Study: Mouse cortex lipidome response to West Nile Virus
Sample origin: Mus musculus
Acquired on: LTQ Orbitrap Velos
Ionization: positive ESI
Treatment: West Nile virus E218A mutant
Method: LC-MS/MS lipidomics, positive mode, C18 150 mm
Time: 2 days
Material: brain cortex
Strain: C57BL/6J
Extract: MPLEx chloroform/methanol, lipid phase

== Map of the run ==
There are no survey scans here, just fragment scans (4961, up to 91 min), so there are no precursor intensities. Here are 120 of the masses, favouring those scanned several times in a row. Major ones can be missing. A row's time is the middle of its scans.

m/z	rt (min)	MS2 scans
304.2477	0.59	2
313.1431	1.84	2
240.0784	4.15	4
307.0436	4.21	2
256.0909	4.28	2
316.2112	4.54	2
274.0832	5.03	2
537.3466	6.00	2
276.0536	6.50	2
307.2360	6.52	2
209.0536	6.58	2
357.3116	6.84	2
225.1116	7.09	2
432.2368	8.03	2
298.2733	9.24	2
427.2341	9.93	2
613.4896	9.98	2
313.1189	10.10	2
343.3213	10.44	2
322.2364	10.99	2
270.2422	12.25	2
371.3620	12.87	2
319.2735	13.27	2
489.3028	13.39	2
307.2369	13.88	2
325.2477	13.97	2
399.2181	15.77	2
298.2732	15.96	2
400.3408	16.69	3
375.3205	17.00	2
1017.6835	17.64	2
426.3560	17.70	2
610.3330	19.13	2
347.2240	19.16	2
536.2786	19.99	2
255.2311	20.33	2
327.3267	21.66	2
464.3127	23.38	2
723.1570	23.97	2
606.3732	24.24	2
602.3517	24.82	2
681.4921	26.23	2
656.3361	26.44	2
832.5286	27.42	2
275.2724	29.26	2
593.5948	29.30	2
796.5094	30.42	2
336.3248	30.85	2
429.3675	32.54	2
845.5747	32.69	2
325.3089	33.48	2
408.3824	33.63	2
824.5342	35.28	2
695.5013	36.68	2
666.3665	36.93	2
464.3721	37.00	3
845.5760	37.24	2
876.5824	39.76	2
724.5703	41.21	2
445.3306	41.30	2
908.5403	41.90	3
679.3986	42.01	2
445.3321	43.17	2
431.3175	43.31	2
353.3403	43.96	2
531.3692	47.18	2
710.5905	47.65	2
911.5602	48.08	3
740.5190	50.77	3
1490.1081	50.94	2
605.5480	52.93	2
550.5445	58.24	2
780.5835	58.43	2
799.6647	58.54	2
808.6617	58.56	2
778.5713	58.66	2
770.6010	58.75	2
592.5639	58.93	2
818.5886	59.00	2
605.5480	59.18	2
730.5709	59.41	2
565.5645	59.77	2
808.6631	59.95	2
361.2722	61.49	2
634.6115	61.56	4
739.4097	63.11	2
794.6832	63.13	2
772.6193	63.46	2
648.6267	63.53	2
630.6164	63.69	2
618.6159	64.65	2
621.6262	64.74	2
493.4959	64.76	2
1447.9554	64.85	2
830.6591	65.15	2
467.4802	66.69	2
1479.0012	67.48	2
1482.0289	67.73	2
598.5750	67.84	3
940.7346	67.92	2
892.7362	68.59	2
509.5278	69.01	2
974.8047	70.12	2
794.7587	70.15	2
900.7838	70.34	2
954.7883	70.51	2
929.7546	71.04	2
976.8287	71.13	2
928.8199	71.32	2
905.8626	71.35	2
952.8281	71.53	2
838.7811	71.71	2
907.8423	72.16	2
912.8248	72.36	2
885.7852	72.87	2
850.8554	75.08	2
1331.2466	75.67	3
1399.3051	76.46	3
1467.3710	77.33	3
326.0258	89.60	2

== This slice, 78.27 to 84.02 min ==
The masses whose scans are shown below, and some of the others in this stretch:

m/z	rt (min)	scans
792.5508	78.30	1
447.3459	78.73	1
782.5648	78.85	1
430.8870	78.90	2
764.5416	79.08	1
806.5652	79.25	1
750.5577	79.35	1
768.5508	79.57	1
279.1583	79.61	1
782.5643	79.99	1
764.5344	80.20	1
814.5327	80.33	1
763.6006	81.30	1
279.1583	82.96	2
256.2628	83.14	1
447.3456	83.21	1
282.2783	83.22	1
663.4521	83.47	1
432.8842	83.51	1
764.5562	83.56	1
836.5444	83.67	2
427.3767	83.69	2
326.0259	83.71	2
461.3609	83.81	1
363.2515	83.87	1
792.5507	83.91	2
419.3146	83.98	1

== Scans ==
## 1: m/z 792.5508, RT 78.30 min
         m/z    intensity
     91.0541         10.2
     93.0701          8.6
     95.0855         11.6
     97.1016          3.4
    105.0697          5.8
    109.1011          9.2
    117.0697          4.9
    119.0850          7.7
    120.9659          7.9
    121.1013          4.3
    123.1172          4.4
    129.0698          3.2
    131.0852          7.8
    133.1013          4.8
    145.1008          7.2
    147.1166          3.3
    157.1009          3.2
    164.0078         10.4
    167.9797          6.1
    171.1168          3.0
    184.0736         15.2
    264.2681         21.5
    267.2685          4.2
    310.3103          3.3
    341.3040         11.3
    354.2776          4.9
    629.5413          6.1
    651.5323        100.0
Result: The ion is C45H79NO8P+.

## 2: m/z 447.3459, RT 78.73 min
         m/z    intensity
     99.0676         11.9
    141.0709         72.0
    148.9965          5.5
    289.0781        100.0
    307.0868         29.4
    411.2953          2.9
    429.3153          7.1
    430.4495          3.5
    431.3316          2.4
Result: Tentative composition C28H47O4+. A better scan would help confirm this. Much of the strong signal is not assigned to this ion.

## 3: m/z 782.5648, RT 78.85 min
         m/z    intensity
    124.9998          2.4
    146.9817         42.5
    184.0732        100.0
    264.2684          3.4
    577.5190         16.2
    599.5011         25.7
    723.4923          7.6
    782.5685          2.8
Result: The ion is C42H82NNaO8P+.
Peak assignments:
- 782.5685 precursor
- 723.4923 C39H73NaO8P+ loss of C3H9N
- 146.9817 C2H5NaO4P+

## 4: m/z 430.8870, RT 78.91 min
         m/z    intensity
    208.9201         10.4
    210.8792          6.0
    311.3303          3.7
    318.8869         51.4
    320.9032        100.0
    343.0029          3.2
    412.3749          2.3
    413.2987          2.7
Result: Likely inorganic or metal-containing ion. A better scan would help confirm this.

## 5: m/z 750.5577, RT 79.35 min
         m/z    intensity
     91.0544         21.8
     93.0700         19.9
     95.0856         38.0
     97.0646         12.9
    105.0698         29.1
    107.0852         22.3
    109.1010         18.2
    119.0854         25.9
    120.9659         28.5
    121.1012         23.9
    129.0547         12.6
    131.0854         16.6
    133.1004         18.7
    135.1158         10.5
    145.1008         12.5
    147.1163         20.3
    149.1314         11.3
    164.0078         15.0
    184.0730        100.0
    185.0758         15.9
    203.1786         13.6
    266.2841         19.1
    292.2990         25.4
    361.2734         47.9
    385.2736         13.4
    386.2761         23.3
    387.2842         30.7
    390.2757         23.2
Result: Small ions: 147.1163 C11H15+, 145.1008 C11H13+, 133.1004 C10H13+, 131.0854 C10H11+, 129.0547 C6H9O3+, 121.1012 C9H13+, 119.0854 C9H11+, 109.1010 C8H13+, 107.0852 C8H11+, 105.0698 C8H9+, 95.0856 C7H11+, 93.0700 C7H9+, 91.0544 C7H7+. Commonly read as 91.0544 (benzyl or tropylium), though other structures fit. No formula scored well. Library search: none.

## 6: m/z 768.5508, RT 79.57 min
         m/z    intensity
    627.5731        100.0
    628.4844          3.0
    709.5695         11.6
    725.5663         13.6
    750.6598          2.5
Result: Tentative composition C43H79NO8P+. Class: Glycerophospholipids.
Peak assignments:
- 627.5731 C42H75O3+

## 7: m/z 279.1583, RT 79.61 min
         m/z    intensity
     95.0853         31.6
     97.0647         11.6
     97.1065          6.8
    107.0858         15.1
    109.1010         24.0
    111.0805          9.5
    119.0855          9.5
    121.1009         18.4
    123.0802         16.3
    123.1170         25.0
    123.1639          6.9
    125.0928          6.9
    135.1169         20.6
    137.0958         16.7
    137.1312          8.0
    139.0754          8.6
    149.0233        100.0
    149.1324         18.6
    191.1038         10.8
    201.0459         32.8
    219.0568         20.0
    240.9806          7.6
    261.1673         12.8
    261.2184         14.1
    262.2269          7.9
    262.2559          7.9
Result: Ion C16H23O4+, likely [M+H]+ of C16H22O4; structure open.
Peak assignments:
- 149.1324 C11H17+
- 149.0233 C8H5O3+
- 139.0754 C8H11O2+
- 137.0958 C9H13O+
- 135.1169 C10H15+
- 123.1170 C9H15+
- 123.0802 C8H11O+
- 121.1009 C9H13+
- 119.0855 C9H11+
- 111.0805 C7H11O+
- 109.1010 C8H13+
- 107.0858 C8H11+
- 97.0647 C6H9O+
- 95.0853 C7H11+

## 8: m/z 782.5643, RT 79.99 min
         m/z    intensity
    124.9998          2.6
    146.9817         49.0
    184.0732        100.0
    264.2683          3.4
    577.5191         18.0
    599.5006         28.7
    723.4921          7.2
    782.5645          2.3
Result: The ion is C42H82NNaO8P+. Class: Glycerophospholipids.
Peak assignments:
- 782.5645 precursor
- 723.4921 C39H73NaO8P+ loss of C3H9N
- 146.9817 C2H5NaO4P+

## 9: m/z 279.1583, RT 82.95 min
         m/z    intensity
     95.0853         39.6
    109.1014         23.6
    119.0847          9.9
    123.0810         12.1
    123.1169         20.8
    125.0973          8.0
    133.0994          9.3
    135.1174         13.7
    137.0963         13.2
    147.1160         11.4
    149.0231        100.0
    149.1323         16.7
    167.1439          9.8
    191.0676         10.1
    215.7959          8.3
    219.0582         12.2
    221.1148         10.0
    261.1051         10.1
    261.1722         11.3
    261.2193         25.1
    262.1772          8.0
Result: Ion C16H23O4+, likely [M+H]+ of C16H22O4; structure open. Class: Benzene and substituted derivatives.
Peak assignments:
- 167.1439 C11H19O+
- 149.1323 C11H17+
- 149.0231 C8H5O3+
- 147.1160 C11H15+
- 137.0963 C9H13O+
- 135.1174 C10H15+
- 123.1169 C9H15+
- 123.0810 C8H11O+
- 119.0847 C9H11+
- 109.1014 C8H13+
- 95.0853 C7H11+

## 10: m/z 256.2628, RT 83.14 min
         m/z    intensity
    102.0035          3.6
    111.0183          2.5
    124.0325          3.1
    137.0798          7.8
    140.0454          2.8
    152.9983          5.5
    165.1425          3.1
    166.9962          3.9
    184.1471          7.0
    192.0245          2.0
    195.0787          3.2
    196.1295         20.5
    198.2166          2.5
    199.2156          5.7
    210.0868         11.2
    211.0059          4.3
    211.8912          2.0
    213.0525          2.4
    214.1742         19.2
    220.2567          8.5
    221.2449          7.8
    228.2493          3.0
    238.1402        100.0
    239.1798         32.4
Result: Tentative composition C16H34NO+. Much of the strong signal is not assigned to this ion.

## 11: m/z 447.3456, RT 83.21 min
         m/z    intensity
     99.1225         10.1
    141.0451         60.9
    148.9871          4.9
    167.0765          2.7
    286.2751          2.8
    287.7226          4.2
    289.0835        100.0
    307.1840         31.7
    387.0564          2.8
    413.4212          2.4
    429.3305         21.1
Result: Tentative composition C28H47O4+. A better scan would help confirm this. Much of the strong signal is not assigned to this ion.

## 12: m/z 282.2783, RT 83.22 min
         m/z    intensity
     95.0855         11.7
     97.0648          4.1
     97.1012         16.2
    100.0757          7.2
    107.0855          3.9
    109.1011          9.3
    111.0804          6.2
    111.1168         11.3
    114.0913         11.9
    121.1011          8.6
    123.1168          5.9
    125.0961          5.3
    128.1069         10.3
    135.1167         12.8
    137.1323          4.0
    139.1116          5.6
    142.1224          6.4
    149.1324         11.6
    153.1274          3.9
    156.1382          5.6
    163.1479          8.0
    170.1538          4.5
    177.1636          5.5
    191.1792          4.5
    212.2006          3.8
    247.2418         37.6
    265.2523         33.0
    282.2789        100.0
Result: A weak lead: FA 18:1 amide, C18H35NO, [M+H]+.
Peak assignments:
- 282.2789 precursor
- 265.2523 C18H33O+ loss of NH3
- 247.2418 C18H31+ loss of H2O + NH3
- 212.2006 C13H26NO+ loss of C5H10
- 170.1538 C10H20NO+
- 156.1382 C9H18NO+
- 153.1274 C10H17O+
- 149.1324 C11H17+
- 142.1224 C8H16NO+
- 139.1116 C9H15O+
- 137.1323 C10H17+
- 135.1167 C10H15+
- 128.1069 C7H14NO+
- 125.0961 C8H13O+
- 123.1168 C9H15+
- 121.1011 C9H13+
- 114.0913 C6H12NO+
- 111.1168 C8H15+
- 111.0804 C7H11O+
- 109.1011 C8H13+
- 107.0855 C8H11+
- 100.0757 C5H10NO+
- 97.1012 C7H13+
- 97.0648 C6H9O+
- 95.0855 C7H11+

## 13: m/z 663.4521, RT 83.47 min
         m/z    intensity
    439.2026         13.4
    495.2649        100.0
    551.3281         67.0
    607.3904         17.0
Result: Likely Tris(2,4-di-tert-butylphenyl)phosphate, CC(C)(C)c1ccc(OP(=O)(Oc2ccc(C(C)(C)C)cc2C(C)(C)C)Oc2ccc(C(C)(C)C)cc2C(C)(C)C)c(C(C)(C)C)c1 (C42H63O4P, [M+H]+).
Possible structures for C42H63O4P [M+H]+ (probability):
- Tris(2,4-di-tert-butylphenyl)phosphate, CC(C)(C)c1ccc(OP(=O)(Oc2ccc(C(C)(C)C)cc2C(C)(C)C)Oc2ccc(C(C)(C)C)cc2C(C)(C)C)c(C(C)(C)C)c1 80%
- tris(3,5-ditert-butylphenyl) phosphate, CC(C)(C)c1cc(OP(=O)(Oc2cc(C(C)(C)C)cc(C(C)(C)C)c2)Oc2cc(C(C)(C)C)cc(C(C)(C)C)c2)cc(C(C)(C)C)c1 4%
- none of these 16%
Peak assignments:
- 607.3904 C38H56O4P+ loss of C4H8
- 551.3281 C34H48O4P+
- 495.2649 C30H40O4P+
- 439.2026 C26H32O4P+

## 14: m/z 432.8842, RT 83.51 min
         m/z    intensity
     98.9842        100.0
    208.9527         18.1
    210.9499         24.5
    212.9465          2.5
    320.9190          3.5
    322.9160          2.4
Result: Likely inorganic or metal-containing ion.

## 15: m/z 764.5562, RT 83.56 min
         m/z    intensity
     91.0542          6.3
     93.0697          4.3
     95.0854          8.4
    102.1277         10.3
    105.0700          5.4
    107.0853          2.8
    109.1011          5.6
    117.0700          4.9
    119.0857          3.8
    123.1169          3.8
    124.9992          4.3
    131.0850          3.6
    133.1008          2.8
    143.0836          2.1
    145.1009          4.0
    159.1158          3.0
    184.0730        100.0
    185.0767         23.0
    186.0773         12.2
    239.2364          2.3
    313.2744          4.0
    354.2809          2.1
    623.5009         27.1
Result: ether phosphatidylcholine; PC O-36:6; C44H78NO7P; [M+H]+. Sum composition; the individual chains are not resolved.
Peak assignments:
- 184.0730 C5H15NO4P+
- 124.9992 C2H6O4P+
- 117.0700 C9H9+
- 109.1011 C8H13+
- 105.0700 C8H9+
- 102.1277 C6H16N+
- 95.0854 C7H11+
- 93.0697 C7H9+
- 91.0542 C7H7+

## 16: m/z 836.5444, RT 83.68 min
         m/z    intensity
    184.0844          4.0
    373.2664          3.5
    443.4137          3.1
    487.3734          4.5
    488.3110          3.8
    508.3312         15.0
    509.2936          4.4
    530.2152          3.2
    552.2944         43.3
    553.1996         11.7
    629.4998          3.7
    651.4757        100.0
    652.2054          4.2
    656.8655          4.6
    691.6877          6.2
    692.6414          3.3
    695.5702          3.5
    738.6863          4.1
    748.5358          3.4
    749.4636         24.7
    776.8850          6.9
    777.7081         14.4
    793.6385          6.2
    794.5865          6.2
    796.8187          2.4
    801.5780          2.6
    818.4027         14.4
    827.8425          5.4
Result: A weak lead: PS 40:6, C46H78NO10P, [M+H]+. A better scan would help confirm this.
Peak assignments:
- 749.4636 C41H68NO9P+•
- 552.2944 C25H47NO10P+
- 508.3312 C29H49O5P+•

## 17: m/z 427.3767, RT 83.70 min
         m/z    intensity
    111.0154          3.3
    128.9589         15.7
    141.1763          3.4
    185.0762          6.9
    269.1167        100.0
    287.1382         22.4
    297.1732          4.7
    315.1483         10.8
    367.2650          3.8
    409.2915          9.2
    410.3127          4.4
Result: The ion is C26H51O4+. A better scan would help confirm this. Much of the strong signal is not assigned to this ion.

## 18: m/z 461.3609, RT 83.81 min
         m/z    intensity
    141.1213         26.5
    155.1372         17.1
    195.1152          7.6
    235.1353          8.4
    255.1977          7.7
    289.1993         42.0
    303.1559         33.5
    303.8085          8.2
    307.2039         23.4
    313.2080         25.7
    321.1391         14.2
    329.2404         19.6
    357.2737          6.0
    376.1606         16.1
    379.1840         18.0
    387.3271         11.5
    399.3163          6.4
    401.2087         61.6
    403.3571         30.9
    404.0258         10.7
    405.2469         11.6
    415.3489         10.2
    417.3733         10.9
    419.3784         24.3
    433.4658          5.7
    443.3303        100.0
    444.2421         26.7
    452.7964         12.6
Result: Tentative composition C29H49O4+. A better scan would help confirm this. Much of the strong signal is not assigned to this ion.

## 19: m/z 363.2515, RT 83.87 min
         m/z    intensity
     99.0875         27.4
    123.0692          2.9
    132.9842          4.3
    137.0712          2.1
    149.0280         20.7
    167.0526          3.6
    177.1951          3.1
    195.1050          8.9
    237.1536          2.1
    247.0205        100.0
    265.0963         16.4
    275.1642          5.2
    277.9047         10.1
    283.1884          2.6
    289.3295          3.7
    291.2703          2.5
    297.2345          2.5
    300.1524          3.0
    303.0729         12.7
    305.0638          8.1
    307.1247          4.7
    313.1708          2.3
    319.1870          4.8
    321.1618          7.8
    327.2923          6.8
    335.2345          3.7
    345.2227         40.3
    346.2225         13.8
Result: Tentative composition C22H35O4+. A better scan would help confirm this. Much of the strong signal is not assigned to this ion.

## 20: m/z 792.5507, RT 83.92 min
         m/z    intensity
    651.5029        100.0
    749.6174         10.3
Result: The ion is C45H79NO8P+. A better scan would help confirm this.

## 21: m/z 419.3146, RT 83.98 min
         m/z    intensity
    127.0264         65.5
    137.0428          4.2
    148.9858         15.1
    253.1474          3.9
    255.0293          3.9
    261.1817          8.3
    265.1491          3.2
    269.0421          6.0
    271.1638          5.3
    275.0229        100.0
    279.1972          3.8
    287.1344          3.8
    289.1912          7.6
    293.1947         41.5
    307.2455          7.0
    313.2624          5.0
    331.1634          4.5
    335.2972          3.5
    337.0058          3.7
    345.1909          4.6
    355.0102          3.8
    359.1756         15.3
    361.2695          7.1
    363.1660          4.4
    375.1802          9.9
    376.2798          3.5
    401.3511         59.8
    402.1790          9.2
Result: Tentative composition C26H43O4+. A better scan would help confirm this. Much of the strong signal is not assigned to this ion.

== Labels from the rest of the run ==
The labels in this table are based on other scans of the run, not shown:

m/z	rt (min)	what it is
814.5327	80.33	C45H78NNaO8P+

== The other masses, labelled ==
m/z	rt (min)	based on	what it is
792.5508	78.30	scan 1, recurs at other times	probably C45H79NO8P+ (perhaps background, or a peak's tail)
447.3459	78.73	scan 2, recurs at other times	tentatively C28H47O4+ (the spectrum may be mixed) (perhaps background, or a peak's tail)
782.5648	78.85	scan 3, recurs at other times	C42H82NNaO8P+ (perhaps background, or a peak's tail)
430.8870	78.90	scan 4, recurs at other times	probably an inorganic or metal-containing ion (perhaps background, or a peak's tail)
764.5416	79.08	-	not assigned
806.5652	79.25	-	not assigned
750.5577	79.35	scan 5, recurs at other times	not assigned (perhaps background, or a peak's tail)
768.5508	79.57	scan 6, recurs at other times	tentatively C43H79NO8P+ (perhaps background, or a peak's tail)
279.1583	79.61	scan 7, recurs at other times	probably C16H22O4 [M+H]+ (perhaps background, or a peak's tail)
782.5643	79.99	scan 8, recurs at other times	C42H82NNaO8P+ (perhaps background, or a peak's tail)
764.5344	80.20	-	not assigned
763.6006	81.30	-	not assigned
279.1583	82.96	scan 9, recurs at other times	probably C16H22O4 [M+H]+ (perhaps background, or a peak's tail)
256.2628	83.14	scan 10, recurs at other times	tentatively C16H34NO+ (the spectrum may be mixed) (perhaps background, or a peak's tail)
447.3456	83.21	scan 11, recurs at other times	tentatively C28H47O4+ (the spectrum may be mixed) (perhaps background, or a peak's tail)
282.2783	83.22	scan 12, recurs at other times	tentatively FA 18:1 amide, C18H35NO [M+H]+, usually a lab contaminant (perhaps background, or a peak's tail)
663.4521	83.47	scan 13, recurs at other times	likely Tris(2,4-di-tert-butylphenyl)phosphate, C42H63O4P [M+H]+, usually a lab contaminant (perhaps background, or a peak's tail)
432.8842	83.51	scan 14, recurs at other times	probably an inorganic or metal-containing ion (perhaps background, or a peak's tail)
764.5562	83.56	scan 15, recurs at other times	PC O-36:6, C44H78NO7P [M+H]+ (perhaps background, or a peak's tail)
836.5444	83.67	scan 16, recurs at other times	tentatively PS 40:6, C46H78NO10P [M+H]+ (perhaps background, or a peak's tail)
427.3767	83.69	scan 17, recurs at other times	probably C26H51O4+ (the spectrum may be mixed) (perhaps background, or a peak's tail)
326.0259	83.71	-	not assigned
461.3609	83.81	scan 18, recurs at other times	tentatively C29H49O4+ (the spectrum may be mixed) (perhaps background, or a peak's tail)
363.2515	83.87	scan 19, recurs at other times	tentatively C22H35O4+ (the spectrum may be mixed) (perhaps background, or a peak's tail)
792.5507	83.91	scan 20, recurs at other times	probably C45H79NO8P+ (perhaps background, or a peak's tail)
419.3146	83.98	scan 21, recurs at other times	tentatively C26H43O4+ (the spectrum may be mixed) (perhaps background, or a peak's tail)